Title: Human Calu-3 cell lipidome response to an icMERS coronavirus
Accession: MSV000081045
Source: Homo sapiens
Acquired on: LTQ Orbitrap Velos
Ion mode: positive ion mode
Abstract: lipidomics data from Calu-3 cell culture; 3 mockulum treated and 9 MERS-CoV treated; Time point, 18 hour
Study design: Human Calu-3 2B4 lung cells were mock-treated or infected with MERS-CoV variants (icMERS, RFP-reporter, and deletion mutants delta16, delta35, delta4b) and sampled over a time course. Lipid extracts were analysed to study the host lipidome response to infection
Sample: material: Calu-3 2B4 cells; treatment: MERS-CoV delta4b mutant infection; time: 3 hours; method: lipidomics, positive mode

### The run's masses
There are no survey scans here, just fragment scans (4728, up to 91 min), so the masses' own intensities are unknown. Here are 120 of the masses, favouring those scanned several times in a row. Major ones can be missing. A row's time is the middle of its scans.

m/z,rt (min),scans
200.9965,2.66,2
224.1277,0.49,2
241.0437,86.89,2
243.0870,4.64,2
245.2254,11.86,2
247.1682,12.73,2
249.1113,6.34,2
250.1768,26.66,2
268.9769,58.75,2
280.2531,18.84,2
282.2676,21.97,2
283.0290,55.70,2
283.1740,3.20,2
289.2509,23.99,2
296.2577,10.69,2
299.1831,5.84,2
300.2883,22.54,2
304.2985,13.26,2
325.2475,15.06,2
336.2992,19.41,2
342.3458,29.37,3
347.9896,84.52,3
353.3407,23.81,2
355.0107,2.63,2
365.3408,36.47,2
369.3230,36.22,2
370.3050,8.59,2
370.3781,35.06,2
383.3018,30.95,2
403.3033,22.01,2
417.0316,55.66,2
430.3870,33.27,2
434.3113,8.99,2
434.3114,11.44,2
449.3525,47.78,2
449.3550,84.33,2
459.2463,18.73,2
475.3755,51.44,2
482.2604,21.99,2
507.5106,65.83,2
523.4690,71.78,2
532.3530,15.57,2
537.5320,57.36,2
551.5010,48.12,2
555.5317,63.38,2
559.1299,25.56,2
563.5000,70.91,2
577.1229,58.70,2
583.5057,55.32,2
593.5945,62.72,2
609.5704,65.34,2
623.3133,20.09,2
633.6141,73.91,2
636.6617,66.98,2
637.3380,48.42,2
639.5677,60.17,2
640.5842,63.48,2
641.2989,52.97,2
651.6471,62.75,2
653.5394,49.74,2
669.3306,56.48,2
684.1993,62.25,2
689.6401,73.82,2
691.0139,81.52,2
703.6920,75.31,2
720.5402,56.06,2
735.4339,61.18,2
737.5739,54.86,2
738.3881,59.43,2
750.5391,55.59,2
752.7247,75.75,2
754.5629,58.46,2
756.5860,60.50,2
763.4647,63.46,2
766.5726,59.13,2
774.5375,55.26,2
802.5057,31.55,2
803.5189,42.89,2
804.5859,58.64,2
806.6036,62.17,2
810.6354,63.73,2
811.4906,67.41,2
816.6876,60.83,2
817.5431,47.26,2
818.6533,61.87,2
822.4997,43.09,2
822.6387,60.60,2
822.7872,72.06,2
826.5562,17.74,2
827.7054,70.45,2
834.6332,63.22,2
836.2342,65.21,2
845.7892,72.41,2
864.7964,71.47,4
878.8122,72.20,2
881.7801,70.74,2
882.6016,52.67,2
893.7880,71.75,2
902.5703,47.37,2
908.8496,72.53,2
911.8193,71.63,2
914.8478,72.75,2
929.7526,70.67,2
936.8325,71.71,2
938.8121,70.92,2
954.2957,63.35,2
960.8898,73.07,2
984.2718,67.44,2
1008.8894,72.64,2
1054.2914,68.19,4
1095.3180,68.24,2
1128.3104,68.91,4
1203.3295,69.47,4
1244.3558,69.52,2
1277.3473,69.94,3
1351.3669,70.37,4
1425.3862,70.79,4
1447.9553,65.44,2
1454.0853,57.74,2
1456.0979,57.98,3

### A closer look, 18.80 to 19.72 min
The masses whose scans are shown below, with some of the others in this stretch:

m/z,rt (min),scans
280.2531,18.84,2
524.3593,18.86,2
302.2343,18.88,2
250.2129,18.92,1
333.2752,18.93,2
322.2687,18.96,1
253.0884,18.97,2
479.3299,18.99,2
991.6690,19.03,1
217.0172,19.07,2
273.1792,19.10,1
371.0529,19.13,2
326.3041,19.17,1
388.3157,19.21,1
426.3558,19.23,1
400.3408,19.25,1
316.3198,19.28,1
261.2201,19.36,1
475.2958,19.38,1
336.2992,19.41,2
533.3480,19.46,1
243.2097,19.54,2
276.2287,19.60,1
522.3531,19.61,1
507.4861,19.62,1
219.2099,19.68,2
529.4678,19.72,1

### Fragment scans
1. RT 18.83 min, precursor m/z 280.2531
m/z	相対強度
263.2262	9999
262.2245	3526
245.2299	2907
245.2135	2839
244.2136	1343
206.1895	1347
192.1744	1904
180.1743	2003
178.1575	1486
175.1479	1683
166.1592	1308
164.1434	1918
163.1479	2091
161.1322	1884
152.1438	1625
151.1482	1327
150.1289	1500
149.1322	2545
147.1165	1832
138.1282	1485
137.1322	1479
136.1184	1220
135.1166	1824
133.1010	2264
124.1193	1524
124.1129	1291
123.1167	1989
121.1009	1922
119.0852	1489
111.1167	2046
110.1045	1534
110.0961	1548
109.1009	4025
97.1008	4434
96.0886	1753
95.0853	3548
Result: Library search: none. Formula: undetermined.

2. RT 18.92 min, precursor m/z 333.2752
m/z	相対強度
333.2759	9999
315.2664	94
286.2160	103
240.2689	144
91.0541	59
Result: Tentative composition C20H38NaO2+. Another ion of the same compound would help confirm this.

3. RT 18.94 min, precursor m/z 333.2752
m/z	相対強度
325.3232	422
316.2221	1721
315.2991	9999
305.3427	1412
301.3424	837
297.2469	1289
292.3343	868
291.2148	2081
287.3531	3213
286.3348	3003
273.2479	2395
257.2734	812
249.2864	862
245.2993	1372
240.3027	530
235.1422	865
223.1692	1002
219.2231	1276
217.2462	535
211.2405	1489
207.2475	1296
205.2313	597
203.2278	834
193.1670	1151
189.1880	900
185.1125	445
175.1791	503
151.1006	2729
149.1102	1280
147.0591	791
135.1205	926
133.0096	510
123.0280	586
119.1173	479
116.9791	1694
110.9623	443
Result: Tentative composition C20H38NaO2+. Another ion of the same compound would help confirm this. Some main peaks are unassigned, so the spectrum may be mixed.

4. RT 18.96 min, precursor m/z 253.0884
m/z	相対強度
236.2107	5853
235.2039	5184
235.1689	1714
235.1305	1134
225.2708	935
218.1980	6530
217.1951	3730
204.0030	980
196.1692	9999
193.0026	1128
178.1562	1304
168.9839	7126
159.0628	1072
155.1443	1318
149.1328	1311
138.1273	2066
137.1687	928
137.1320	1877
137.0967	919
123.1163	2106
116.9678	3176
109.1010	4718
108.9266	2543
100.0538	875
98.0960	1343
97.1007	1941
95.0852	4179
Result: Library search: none. Formula: undetermined. By mass alone: 149.1328 C11H17+, 137.0967 C9H13O+, 123.1163 C9H15+, 109.1010 C8H13+, 97.1007 C7H13+, 95.0852 C7H11+.

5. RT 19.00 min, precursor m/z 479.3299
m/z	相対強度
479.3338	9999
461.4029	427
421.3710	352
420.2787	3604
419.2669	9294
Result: Tentative composition C24H49NO6P+. The selected precursor is its M+1 isotope peak.

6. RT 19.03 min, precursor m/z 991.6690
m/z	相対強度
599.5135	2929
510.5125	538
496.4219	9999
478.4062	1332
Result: Ion formula C48H101N2O14P2+; adduct and structure open. A better scan would help confirm this.
Peak formulas, by exact mass:
  m/z 599.5135 C36H72O4P+

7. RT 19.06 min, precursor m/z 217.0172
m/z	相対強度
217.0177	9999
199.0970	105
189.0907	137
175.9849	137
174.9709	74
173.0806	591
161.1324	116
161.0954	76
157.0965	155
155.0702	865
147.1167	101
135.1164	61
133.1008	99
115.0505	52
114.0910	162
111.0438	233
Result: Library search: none. Formula: undetermined. By mass alone: 111.0438 C6H7O2+.

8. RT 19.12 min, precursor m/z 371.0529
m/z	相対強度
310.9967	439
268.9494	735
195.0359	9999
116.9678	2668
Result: Likely metal adduct ion.

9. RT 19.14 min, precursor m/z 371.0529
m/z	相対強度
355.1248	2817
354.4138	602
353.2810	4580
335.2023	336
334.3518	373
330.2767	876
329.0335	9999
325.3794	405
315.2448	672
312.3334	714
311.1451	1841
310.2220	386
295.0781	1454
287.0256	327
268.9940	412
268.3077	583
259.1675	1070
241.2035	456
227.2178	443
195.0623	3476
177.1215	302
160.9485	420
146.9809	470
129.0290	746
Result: Likely metal adduct ion. A better scan would help confirm this.

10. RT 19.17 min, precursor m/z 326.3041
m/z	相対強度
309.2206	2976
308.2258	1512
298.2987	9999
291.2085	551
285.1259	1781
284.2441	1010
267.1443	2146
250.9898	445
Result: Ion formula C20H40NO2+; adduct and structure open. Some main peaks are unassigned, so the spectrum may be mixed.

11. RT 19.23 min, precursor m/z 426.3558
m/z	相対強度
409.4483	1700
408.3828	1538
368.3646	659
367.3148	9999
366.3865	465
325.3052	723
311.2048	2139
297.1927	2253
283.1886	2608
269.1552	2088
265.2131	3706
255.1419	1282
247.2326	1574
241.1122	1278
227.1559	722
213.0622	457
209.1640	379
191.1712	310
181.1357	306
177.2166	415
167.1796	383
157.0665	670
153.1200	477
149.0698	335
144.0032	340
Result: Ion formula C25H48NO4+; adduct and structure open. A better scan would help confirm this. Some main peaks are unassigned, so the spectrum may be mixed.

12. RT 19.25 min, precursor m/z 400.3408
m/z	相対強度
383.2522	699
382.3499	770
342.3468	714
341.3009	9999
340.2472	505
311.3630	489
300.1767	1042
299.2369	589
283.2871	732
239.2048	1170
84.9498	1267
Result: Tentative composition C23H46NO4+. Some main peaks are unassigned, so the spectrum may be mixed.

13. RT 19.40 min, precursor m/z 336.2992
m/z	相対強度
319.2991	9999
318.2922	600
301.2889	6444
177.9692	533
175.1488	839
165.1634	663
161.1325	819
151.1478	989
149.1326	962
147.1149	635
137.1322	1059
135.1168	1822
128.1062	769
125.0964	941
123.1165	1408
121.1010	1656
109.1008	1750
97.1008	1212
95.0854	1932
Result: C20H38N3O+; most likely C20H37N3O as [M+H]+. No structure assigned. A better scan would help confirm this.
Peak formulas, by exact mass:
  m/z 95.0854 C7H11+
  m/z 97.1008 C7H13+
  m/z 109.1008 C8H13+
  m/z 121.1010 C9H13+
  m/z 123.1165 C9H15+
  m/z 125.0964 C8H13O+
  m/z 128.1062 C7H14NO+
  m/z 135.1168 C10H15+
  m/z 137.1322 C10H17+ (C10H21N3O lost)
  m/z 149.1326 C11H17+ (C9H21N3O lost)
  m/z 151.1478 C11H19+ (C9H19N3O lost)
  m/z 161.1325 C12H17+ (C8H21N3O lost)
  m/z 165.1634 C12H21+ (C8H17N3O lost)
  m/z 175.1488 C13H19+ (C7H19N3O lost)
  m/z 319.2991 C20H37N3+•

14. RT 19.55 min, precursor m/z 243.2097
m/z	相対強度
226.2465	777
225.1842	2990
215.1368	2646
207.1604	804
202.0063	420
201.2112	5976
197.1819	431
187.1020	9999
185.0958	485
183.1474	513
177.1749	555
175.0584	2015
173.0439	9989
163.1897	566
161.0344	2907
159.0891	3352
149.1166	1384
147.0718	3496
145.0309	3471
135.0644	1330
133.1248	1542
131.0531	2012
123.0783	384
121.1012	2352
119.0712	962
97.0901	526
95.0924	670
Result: Ion formula C18H27+; adduct and structure open. A better scan would help confirm this. Some main peaks are unassigned, so the spectrum may be mixed.

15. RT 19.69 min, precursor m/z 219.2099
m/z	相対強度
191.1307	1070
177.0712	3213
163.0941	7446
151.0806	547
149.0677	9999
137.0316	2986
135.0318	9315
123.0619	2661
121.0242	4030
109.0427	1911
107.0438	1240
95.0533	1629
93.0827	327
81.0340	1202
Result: Ion formula C16H27+; adduct and structure open. A better scan would help confirm this. Some main peaks are unassigned, so the spectrum may be mixed.

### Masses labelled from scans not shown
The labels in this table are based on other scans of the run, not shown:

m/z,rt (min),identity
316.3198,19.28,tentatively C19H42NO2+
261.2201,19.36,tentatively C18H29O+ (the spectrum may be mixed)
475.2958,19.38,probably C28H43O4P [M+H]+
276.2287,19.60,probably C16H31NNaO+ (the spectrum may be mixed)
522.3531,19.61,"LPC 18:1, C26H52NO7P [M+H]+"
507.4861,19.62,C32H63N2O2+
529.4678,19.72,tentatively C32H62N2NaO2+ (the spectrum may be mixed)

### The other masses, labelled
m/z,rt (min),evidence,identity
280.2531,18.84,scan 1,no label
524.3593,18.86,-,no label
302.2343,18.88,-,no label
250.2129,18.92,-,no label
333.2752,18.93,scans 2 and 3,tentatively C20H38NaO2+
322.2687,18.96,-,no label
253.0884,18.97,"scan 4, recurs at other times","no label (perhaps background, or a peak's tail)"
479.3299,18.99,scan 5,perhaps an isotope peak of C24H49NO6P+
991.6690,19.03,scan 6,probably C48H101N2O14P2+
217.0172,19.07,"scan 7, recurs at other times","no label (perhaps background, or a peak's tail)"
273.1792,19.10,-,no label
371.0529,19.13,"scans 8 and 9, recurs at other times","probably a metal adduct ion (perhaps background, or a peak's tail)"
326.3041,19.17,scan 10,probably C20H40NO2+ (the spectrum may be mixed)
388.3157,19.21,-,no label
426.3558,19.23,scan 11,probably C25H48NO4+ (the spectrum may be mixed)
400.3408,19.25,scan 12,tentatively C23H46NO4+ (the spectrum may be mixed)
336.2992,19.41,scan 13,probably C20H37N3O [M+H]+
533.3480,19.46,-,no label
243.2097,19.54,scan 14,probably C18H27+ (the spectrum may be mixed)
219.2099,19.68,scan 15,probably C16H27+ (the spectrum may be mixed)